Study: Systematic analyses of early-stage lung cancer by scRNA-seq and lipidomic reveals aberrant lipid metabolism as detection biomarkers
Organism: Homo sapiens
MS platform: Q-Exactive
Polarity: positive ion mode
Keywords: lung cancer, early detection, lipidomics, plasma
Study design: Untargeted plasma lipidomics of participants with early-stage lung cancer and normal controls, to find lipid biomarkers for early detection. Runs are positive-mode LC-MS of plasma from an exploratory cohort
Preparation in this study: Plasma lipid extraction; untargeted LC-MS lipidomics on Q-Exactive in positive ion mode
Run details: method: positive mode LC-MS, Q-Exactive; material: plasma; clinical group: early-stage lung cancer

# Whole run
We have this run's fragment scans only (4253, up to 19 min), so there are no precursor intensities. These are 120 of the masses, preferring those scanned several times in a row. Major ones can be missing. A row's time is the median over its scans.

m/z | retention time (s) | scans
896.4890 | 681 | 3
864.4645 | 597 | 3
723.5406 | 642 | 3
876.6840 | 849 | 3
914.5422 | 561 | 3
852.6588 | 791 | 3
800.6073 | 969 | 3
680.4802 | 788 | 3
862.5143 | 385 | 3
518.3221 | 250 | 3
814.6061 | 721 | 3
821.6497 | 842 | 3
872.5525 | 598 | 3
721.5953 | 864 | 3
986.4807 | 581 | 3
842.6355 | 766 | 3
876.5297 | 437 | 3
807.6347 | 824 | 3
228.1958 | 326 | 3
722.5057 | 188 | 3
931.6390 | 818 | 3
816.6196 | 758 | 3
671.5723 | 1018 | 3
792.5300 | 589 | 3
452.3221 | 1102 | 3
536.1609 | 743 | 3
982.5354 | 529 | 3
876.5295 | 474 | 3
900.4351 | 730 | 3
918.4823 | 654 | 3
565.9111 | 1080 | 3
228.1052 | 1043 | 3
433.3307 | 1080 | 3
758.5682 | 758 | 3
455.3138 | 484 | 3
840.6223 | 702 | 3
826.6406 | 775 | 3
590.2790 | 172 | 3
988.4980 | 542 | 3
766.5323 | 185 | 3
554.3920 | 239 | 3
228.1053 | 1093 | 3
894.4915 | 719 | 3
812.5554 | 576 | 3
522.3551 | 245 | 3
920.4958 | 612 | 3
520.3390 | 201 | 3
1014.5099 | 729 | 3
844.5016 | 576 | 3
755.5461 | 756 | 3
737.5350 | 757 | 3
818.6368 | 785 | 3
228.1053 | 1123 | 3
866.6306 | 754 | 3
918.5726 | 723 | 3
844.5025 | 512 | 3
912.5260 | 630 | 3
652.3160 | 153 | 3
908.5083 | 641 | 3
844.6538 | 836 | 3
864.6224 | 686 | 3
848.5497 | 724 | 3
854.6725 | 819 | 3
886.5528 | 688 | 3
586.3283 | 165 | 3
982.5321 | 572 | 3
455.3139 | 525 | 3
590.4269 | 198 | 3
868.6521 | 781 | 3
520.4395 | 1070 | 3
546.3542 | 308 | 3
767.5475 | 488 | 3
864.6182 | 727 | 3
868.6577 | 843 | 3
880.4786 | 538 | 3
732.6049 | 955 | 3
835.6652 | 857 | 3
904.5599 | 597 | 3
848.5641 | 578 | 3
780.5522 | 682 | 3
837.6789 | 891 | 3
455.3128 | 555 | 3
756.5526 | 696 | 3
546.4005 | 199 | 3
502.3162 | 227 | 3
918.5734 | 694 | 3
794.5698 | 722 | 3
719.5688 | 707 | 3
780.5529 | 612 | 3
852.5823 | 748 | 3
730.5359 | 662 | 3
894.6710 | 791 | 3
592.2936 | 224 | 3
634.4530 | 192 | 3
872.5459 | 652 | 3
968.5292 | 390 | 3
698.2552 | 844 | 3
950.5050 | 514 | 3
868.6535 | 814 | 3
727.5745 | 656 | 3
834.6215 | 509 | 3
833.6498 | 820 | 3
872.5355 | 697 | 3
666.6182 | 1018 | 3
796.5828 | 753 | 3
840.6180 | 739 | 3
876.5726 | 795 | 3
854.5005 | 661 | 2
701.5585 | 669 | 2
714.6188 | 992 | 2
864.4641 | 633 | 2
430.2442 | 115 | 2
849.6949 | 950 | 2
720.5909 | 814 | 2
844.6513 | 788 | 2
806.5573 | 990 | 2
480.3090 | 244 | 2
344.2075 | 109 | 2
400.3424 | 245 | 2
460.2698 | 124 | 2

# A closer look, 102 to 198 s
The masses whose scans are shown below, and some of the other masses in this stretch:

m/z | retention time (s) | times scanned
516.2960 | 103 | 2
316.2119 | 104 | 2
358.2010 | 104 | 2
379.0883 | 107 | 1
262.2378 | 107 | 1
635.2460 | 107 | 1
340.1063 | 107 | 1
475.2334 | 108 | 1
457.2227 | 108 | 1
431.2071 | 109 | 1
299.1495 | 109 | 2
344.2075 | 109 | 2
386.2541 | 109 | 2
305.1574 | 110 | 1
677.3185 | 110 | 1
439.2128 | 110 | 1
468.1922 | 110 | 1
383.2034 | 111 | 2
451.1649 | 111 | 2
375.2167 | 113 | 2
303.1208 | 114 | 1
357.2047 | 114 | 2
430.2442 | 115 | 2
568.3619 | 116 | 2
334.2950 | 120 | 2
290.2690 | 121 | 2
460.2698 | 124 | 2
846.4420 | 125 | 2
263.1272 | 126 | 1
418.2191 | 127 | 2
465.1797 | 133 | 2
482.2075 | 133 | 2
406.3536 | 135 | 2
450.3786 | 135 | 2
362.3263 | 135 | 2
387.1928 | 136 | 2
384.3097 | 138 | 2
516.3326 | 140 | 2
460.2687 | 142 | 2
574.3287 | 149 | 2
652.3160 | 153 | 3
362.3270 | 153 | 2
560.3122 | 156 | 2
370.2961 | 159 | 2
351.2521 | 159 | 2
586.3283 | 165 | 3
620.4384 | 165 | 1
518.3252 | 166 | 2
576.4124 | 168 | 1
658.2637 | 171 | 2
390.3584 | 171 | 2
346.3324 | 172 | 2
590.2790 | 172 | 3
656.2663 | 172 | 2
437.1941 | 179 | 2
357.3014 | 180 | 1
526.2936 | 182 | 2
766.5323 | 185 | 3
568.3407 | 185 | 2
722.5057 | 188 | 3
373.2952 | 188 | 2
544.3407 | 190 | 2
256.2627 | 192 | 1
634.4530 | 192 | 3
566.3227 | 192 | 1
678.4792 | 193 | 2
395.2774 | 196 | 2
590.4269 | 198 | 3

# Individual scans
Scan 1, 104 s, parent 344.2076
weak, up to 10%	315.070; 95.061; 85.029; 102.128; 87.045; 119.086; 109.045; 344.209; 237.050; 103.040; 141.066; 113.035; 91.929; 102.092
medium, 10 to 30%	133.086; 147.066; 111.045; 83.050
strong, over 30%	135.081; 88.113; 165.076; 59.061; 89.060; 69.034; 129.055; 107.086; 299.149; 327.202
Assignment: Formula candidates: C17H30NO6+, score 0.49. Small ions: 107.086 C8H11+, 102.128 C6H16N+, 95.061 C5H7N2+, 89.060 C4H9O2+, 88.113 C5H14N+, 87.045 C4H7O2+, 85.029 C4H5O2+, 59.061 C2H7N2+. Possible markers: 89.060 (polyethylene glycol unit).

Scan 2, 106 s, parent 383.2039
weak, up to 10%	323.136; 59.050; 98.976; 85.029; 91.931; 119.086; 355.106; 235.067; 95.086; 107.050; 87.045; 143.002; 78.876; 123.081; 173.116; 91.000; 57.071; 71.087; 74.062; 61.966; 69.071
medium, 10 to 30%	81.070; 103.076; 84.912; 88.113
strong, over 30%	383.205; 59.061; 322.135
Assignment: Ion formula probably C18H32NaO7+. A better scan would help confirm this.

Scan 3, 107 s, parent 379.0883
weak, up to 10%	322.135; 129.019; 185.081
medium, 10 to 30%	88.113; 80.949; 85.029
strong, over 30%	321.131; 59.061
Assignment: Small ions: 88.113 C5H14N+, 85.029 C4H5O2+, 59.061 C2H7N2+.

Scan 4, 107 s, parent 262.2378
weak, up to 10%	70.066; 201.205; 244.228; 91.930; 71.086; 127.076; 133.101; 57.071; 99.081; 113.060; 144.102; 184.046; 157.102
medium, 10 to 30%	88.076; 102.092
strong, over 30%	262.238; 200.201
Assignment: [M+H]+ of C14H31NO3; best candidate, uncertain: 2-[2-(2-hydroxyethoxy)ethyl-octylamino]ethanol, CCCCCCCCN(CCO)CCOCCO.
Possible structures for C14H31NO3 [M+H]+ (probability):
  2-[2-(2-hydroxyethoxy)ethyl-octylamino]ethanol, CCCCCCCCN(CCO)CCOCCO 0.69
  something else 0.31
Peak formulas, by exact mass:
  70.066 C4H8N+
  71.086 C5H11+
  88.076 C4H10NO+
  102.092 C5H12NO+
  127.076 C7H11O2+
  133.101 C10H13+
  200.201 C12H26NO+
  244.228 C14H30NO2+
  262.238 C14H32NO3+ (precursor)

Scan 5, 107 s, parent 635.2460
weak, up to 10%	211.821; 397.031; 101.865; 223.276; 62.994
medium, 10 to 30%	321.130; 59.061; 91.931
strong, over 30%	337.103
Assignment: Ion C34H36N4NaO7+, likely [M+Na]+ of C34H36N4O7; structure open. Class: Tetrapyrroles and derivatives. This ion alone may not settle the call.
Peak formulas, by exact mass:
  59.061 C2H7N2+

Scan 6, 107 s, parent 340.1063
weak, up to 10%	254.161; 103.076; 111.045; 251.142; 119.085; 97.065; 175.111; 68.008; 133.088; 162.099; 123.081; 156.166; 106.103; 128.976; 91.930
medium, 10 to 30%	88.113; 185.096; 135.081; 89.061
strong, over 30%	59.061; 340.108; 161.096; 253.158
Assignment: Small ions: 89.061 C4H9O2+, 88.113 C5H14N+, 59.061 C2H7N2+.

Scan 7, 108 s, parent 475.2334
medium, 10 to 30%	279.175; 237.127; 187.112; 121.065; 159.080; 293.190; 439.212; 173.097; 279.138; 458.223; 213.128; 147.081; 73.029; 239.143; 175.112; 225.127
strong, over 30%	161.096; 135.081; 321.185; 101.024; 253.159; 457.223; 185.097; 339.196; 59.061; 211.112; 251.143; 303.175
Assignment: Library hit: Methylprednisolone hemisuccinate; C26H34O8; [M+H]+; CC1CC2C(C(O)CC3(C)C2CCC3(O)C(=O)COC(=O)CCC(=O)O)C2(C)C=CC(=O)C=C12. Alternative with the same formula: CC1=C2CC(=O)C=CC2(C)C2C(O)CC3(C)C(CCC3(O)C(=O)COC(=O)CCC(=O)O)C2C1.
Peak formulas, by exact mass:
  73.029 C3H5O2+
  101.024 C4H5O3+
  121.065 C8H9O+
  135.081 C9H11O+
  147.081 C10H11O+
  159.080 C11H11O+
  161.096 C11H13O+
  173.097 C12H13O+
  175.112 C12H15O+
  185.097 C13H13O+
  187.112 C13H15O+
  211.112 C15H15O+
  213.128 C15H17O+
  225.127 C16H17O+
  237.127 C17H17O+
  239.143 C17H19O+
  251.143 C18H19O+
  253.159 C18H21O+
  279.138 C19H19O2+
  279.175 C20H23O+
  293.190 C21H25O+
  321.185 C22H25O2+
  339.196 C22H27O3+
  457.223 C26H33O7+

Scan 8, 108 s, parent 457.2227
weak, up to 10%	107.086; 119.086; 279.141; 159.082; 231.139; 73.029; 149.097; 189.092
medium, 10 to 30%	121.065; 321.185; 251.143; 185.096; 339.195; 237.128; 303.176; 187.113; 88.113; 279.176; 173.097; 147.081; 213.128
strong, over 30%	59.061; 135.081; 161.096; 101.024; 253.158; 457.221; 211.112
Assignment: Comes out with scan 7, and together they fit one molecule, C26H34O8, as [M+H]+ there and [M+H-H2O]+ here. So this ion is probably C26H33O7+.
Peak formulas, by exact mass:
  73.029 C3H5O2+
  101.024 C4H5O3+
  107.086 C8H11+
  119.086 C9H11+
  121.065 C8H9O+
  135.081 C9H11O+
  147.081 C10H11O+
  149.097 C10H13O+
  159.082 C11H11O+
  161.096 C11H13O+
  173.097 C12H13O+
  185.096 C13H13O+
  187.113 C13H15O+
  189.092 C12H13O2+
  211.112 C15H15O+
  213.128 C15H17O+
  231.139 C15H19O2+
  237.128 C17H17O+
  251.143 C18H19O+
  253.158 C18H21O+
  279.141 C19H19O2+
  279.176 C20H23O+
  303.176 C22H23O+
  321.185 C22H25O2+
  339.195 C22H27O3+
  457.221 C26H33O7+ (precursor)

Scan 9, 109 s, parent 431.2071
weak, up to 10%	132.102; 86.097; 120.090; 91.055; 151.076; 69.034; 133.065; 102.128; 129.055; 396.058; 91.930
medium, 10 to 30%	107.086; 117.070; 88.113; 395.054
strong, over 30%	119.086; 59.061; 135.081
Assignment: Ion formula probably C24H31O7+.
Peak formulas, by exact mass:
  69.034 C4H5O+
  91.055 C7H7+
  107.086 C8H11+
  117.070 C9H9+
  119.086 C9H11+
  133.065 C9H9O+
  135.081 C9H11O+
  151.076 C9H11O2+

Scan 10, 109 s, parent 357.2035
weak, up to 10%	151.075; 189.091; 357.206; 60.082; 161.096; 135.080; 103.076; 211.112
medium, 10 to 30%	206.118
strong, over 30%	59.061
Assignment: Ion formula probably C22H29O4+. This ion alone may not settle the call. Much of the strong signal is not assigned to this ion.

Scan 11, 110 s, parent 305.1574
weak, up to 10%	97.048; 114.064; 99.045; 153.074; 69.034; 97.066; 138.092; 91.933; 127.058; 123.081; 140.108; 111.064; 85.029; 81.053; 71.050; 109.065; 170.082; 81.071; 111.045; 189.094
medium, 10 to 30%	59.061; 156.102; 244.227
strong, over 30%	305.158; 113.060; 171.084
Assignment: Ion formula probably C12H26NaO7+. This ion alone may not settle the call.

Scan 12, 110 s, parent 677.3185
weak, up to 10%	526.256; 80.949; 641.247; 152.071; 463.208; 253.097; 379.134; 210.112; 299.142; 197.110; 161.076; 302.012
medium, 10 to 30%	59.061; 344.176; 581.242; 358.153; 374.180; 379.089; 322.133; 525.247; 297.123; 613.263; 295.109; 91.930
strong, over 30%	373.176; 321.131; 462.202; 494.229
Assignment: Ion formula probably C36H45N4O9+.
Peak formulas, by exact mass:
  59.061 C2H7N2+
  152.071 C8H10NO2+
  210.112 C11H16NO3+
  253.097 C15H13N2O2+
  295.109 C17H15N2O3+
  344.176 C22H22N3O+
  379.089 C15H15N4O8+
  379.134 C26H19O3+
  462.202 C26H28N3O5+
  494.229 C27H32N3O6+
  581.242 C33H33N4O6+
  613.263 C34H37N4O7+

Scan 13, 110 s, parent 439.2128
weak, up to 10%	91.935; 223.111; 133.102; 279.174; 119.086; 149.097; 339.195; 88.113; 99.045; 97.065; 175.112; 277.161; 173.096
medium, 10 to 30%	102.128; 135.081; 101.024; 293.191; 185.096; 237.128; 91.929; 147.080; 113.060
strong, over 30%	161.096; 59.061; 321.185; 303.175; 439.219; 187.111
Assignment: Appears at about the same time as scan 7, and together they fit one molecule, C26H34O8, as [M+H]+ there and [M+H-2H2O]+ here. That would make the ion C26H31O6+.
Peak formulas, by exact mass:
  97.065 C6H9O+
  99.045 C5H7O2+
  101.024 C4H5O3+
  113.060 C6H9O2+
  119.086 C9H11+
  133.102 C10H13+
  135.081 C9H11O+
  147.080 C10H11O+
  149.097 C10H13O+
  161.096 C11H13O+
  173.096 C12H13O+
  175.112 C12H15O+
  185.096 C13H13O+
  187.111 C13H15O+
  223.111 C16H15O+
  237.128 C17H17O+
  277.161 C20H21O+
  279.174 C20H23O+
  293.191 C21H25O+
  303.175 C22H23O+
  321.185 C22H25O2+
  339.195 C22H27O3+

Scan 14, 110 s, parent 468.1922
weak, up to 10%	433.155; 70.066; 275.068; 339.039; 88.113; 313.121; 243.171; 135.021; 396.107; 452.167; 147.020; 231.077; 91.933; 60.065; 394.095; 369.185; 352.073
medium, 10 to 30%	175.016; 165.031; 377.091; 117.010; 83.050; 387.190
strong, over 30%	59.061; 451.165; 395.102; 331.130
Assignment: Formula candidates: C23H31N3NaO4S+, score 0.16; C20H30N5O6S+, score 0.11. Losses from the precursor: NH3 to 451.165. Small ions: 88.113 C5H14N+, 70.066 C4H8N+, 59.061 C2H7N2+.

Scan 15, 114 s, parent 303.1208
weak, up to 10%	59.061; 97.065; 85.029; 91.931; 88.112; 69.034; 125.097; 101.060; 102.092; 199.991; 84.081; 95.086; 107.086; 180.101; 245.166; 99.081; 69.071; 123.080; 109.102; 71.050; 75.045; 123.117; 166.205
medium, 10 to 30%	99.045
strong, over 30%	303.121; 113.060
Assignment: Composition C15H20NaO5+; not identified further. This ion alone may not settle the call.
Peak formulas, by exact mass:
  69.034 C4H5O+
  85.029 C4H5O2+
  97.065 C6H9O+
  99.045 C5H7O2+
  101.060 C5H9O2+
  113.060 C6H9O2+
  125.097 C8H13O+
  303.121 C15H20NaO5+ (precursor)

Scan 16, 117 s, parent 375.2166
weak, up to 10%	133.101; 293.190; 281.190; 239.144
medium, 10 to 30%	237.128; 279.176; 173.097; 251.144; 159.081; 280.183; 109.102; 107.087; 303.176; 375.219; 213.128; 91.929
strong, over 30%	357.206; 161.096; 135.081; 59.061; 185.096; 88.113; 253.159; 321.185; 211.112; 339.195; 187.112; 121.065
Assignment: methylprednisolone, C22H30O5, [M+H]+, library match (level 2). SMILES CC1CC2C(C(O)CC3(C)C2CCC3(O)C(=O)CO)C2(C)C=CC(=O)C=C12 The spectrum does not separate it from CC1=C2CC(=O)C=CC2(C)C2C(O)CC3(C)C(CCC3(O)C(=O)CO)C2C1. Class: Lipids and lipid-like molecules > Steroids and steroid derivatives.
Peak formulas, by exact mass:
  107.087 C8H11+
  109.102 C8H13+
  121.065 C8H9O+
  133.101 C10H13+
  135.081 C9H11O+
  159.081 C11H11O+
  161.096 C11H13O+
  173.097 C12H13O+
  185.096 C13H13O+
  187.112 C13H15O+
  211.112 C15H15O+
  213.128 C15H17O+
  239.144 C17H19O+
  253.159 C18H21O+
  279.176 C20H23O+
  281.190 C20H25O+
  293.190 C21H25O+
  303.176 C22H23O+
  321.185 C22H25O2+
  339.195 C22H27O3+
  357.206 C22H29O4+
  375.219 C22H31O5+ (precursor)

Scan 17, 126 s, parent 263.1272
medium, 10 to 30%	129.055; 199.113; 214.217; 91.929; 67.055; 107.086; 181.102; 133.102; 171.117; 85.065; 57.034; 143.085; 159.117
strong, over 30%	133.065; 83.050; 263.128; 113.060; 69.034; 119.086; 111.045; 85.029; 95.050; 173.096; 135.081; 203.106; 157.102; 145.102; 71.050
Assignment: Composition C15H19O4+; not identified further.
Peak formulas, by exact mass:
  57.034 C3H5O+
  67.055 C5H7+
  69.034 C4H5O+
  71.050 C4H7O+
  83.050 C5H7O+
  85.029 C4H5O2+
  85.065 C5H9O+
  95.050 C6H7O+
  107.086 C8H11+
  111.045 C6H7O2+
  113.060 C6H9O2+
  119.086 C9H11+
  129.055 C6H9O3+
  133.065 C9H9O+
  133.102 C10H13+
  135.081 C9H11O+
  143.085 C11H11+
  145.102 C11H13+
  157.102 C12H13+
  159.117 C12H15+
  171.117 C13H15+
  173.096 C12H13O+
  181.102 C14H13+
  199.113 C14H15O+
  203.106 C13H15O2+
  263.128 C15H19O4+ (precursor)

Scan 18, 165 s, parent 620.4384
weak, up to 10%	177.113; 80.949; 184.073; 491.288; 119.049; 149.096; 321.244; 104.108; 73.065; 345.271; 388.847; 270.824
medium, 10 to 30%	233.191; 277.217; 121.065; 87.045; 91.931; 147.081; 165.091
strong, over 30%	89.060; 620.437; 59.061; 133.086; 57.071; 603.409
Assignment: Ion C32H62NO10+, likely [M+NH4]+ of C32H58O10; structure open.
Possible structures for C32H58O10 [M+NH4]+ (probability):
  Igepal CA, CC(C)(C)CC(C)(C)c1ccc(OCCOCCOCCOCCOCCOCCOCCOCCOCCO)cc1 0.48
  CCCCCCCCc1ccc(OCCOCCOCCOCCOCCOCCOCCOCCOCCO)cc1 0.10
  something else 0.42
Peak formulas, by exact mass:
  57.071 C4H9+
  87.045 C4H7O2+
  89.060 C4H9O2+
  121.065 C8H9O+
  133.086 C6H13O3+
  147.081 C10H11O+
  165.091 C10H13O2+
  177.113 C8H17O4+
  233.191 C16H25O+
  277.217 C18H29O2+
  491.288 C24H43O10+
  603.409 C32H59O10+
  620.437 C32H62NO10+ (precursor)

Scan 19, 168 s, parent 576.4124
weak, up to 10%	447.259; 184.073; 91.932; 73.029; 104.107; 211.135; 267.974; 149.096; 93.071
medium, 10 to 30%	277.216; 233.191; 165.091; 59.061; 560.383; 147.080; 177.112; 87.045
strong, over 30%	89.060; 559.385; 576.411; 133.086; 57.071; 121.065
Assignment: Ion C30H58NO9+, likely [M+NH4]+ of C30H54O9; structure open.
Possible structures for C30H54O9 [M+NH4]+ (probability):
  Anapoe-X-114, CC(C)(C)CC(C)(C)c1ccc(OCCOCCOCCOCCOCCOCCOCCOCCO)cc1 0.52
  CCCCCCCCc1ccc(OCCOCCOCCOCCOCCOCCOCCOCCO)cc1 0.11
  something else 0.37
Peak formulas, by exact mass:
  57.071 C4H9+
  73.029 C3H5O2+
  87.045 C4H7O2+
  89.060 C4H9O2+
  121.065 C8H9O+
  133.086 C6H13O3+
  147.080 C10H11O+
  165.091 C10H13O2+
  177.112 C8H17O4+
  233.191 C16H25O+
  277.216 C18H29O2+
  447.259 C22H39O9+
  559.385 C30H55O9+
  560.383 C29H54NO9+
  576.411 C30H58NO9+ (precursor)

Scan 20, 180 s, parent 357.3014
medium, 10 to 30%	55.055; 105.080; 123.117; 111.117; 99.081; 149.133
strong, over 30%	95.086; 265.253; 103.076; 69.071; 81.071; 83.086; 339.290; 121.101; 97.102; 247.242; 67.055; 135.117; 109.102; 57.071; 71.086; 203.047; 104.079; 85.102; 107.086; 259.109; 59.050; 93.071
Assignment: C21H40O4, [M+H]+: MG 18:1 or an isomer (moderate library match). The chain is known only by its carbons and double bonds. (monoacylglycerol).
Peak formulas, by exact mass:
  55.055 C4H7+
  57.071 C4H9+
  67.055 C5H7+
  69.071 C5H9+
  71.086 C5H11+
  81.071 C6H9+
  83.086 C6H11+
  85.102 C6H13+
  93.071 C7H9+
  95.086 C7H11+
  97.102 C7H13+
  99.081 C6H11O+
  107.086 C8H11+
  109.102 C8H13+
  111.117 C8H15+
  121.101 C9H13+
  123.117 C9H15+
  135.117 C10H15+
  149.133 C11H17+
  247.242 C18H31+
  265.253 C18H33O+
  339.290 C21H39O3+

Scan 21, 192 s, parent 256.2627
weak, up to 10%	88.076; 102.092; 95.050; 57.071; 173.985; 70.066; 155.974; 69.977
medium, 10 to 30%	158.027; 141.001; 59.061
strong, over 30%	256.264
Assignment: Ion formula probably C16H34NO+.

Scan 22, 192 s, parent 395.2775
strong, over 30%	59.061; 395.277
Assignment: Composition C21H40NaO5+; not identified further. This ion alone may not settle the call. Much of the strong signal is not assigned to this ion.

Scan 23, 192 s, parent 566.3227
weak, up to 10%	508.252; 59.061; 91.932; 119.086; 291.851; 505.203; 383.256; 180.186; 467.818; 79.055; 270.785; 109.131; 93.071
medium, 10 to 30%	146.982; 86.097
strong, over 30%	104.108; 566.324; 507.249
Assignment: Likely the lipid LPC 20:4 (C28H50NO7P, [M+Na]+). A better scan would help confirm this.
Peak formulas, by exact mass:
  86.097 C5H12N+
  104.108 C5H14NO+
  119.086 C9H11+
  146.982 C2H5NaO4P+
  507.249 C25H41NaO7P+
  566.324 C28H50NNaO7P+ (precursor)

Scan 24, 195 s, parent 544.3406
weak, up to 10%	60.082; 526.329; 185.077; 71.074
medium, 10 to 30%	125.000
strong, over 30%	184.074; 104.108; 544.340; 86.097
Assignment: Elutes with scan 23, and together they fit one molecule, C28H50NO7P, as [M+Na]+ there and [M+H]+ here. Level 3: LPC 20:4 | C28H50NO7P | [M+H]+.
Peak formulas, by exact mass:
  60.082 C3H10N+
  86.097 C5H12N+
  104.108 C5H14NO+
  125.000 C2H6O4P+
  184.074 C5H15NO4P+
  526.329 C28H49NO6P+
  544.340 C28H51NO7P+ (precursor)

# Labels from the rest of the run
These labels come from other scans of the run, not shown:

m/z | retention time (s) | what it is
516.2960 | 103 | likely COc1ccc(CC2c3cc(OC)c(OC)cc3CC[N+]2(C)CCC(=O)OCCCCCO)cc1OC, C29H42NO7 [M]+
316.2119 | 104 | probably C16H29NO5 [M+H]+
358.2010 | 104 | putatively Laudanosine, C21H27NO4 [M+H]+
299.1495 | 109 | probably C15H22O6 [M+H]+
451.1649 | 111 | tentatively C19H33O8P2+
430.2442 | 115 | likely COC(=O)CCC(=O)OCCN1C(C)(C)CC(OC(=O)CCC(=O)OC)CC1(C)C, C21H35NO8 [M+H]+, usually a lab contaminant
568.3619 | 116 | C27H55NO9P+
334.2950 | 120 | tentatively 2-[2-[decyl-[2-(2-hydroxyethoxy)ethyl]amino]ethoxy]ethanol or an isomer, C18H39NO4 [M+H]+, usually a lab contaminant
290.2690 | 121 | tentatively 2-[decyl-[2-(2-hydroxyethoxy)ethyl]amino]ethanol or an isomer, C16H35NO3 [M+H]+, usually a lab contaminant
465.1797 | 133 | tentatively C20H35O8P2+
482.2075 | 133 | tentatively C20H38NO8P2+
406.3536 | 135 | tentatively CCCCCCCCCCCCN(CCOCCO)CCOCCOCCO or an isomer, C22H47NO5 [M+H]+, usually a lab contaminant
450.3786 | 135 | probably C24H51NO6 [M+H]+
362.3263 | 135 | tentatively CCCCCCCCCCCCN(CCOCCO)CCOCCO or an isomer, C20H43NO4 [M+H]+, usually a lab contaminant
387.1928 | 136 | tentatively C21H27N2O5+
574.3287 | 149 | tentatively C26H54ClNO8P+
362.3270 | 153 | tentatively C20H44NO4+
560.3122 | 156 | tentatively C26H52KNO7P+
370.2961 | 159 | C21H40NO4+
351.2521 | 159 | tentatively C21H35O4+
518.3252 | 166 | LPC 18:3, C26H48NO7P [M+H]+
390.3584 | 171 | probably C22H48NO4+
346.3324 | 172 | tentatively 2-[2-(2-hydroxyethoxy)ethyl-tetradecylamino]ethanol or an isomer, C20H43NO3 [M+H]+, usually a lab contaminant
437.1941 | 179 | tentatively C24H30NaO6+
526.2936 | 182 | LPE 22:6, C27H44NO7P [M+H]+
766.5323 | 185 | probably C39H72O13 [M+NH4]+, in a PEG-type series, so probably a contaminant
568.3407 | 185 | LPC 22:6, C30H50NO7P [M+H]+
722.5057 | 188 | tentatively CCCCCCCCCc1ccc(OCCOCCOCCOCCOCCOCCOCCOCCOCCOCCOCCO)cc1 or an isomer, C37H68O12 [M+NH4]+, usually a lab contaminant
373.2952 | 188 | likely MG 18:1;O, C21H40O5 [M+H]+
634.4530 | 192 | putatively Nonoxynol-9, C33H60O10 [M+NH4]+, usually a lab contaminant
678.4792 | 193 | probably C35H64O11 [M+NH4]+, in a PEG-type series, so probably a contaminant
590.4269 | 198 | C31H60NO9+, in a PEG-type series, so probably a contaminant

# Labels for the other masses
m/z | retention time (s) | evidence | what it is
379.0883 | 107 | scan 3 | unknown
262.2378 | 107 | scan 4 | tentatively 2-[2-(2-hydroxyethoxy)ethyl-octylamino]ethanol, C14H31NO3 [M+H]+, usually a lab contaminant
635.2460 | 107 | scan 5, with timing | probably C34H36N4O7 [M+Na]+, though it may just be [2M+K]+ of the molecule that gives 299.1495 (C15H22O6)
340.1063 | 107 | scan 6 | unknown
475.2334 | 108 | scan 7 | putatively Methylprednisolone hemisuccinate or an isomer, C26H34O8 [M+H]+
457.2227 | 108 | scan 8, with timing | probably [M+H-H2O]+ of the molecule that gives 475.2334 (putatively Methylprednisolone hemisuccinate or an isomer)
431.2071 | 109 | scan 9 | tentatively C24H31O7+
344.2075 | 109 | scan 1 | unknown
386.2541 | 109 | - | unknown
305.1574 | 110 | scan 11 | tentatively C12H26NaO7+
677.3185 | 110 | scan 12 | tentatively C36H45N4O9+
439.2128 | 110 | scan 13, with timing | probably [M+H-2H2O]+ of the molecule that gives 475.2334 (putatively Methylprednisolone hemisuccinate or an isomer)
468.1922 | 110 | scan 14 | unknown
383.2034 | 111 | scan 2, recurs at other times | tentatively C18H32NaO7+ (perhaps background, or a peak's tail)
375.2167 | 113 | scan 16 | putatively methylprednisolone or an isomer, C22H30O5 [M+H]+
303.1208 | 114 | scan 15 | probably C15H20NaO5+
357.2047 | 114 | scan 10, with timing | probably [M+H-H2O]+ of the molecule that gives 375.2167 (putatively methylprednisolone or an isomer)
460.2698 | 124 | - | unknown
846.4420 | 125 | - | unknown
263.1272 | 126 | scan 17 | C15H19O4+
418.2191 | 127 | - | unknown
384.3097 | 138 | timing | probably [M+Na]+ of the molecule that gives 362.3263 (tentatively CCCCCCCCCCCCN(CCOCCO)CCOCCO or an isomer), usually a lab contaminant
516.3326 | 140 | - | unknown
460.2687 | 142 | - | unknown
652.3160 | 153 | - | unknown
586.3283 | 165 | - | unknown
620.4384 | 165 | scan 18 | probably C32H58O10 [M+NH4]+, in a PEG-type series, so probably a contaminant
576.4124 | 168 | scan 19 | probably C30H54O9 [M+NH4]+, in a PEG-type series, so probably a contaminant
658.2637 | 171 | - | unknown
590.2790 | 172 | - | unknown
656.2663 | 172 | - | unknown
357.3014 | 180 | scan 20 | tentatively MG 18:1 or an isomer, C21H40O4 [M+H]+
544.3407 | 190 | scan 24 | LPC 20:4, C28H50NO7P [M+H]+
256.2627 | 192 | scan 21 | tentatively C16H34NO+
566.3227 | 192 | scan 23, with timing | probably [M+Na]+ of the molecule that gives 544.3407 (LPC 20:4)
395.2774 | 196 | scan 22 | probably C21H40NaO5+ (the spectrum may be mixed)

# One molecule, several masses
- At 108 s, 3 masses probably come from one molecule, putatively Methylprednisolone hemisuccinate or an isomer (C26H34O8): 475.2334 [M+H]+, 457.2227 [M+H-H2O]+ and 439.2128 [M+H-2H2O]+.
- At 113 s, 2 masses probably come from one molecule, putatively methylprednisolone or an isomer (C22H30O5): 375.2167 [M+H]+ and 357.2047 [M+H-H2O]+.
- At 135 s, 2 masses probably come from one molecule, tentatively CCCCCCCCCCCCN(CCOCCO)CCOCCO or an isomer (C20H43NO4), usually a lab contaminant: 362.3263 [M+H]+ and 384.3097 [M+Na]+.
- At 190 s, 2 masses probably come from one molecule, LPC 20:4 (C28H50NO7P): 544.3407 [M+H]+ and 566.3227 [M+Na]+.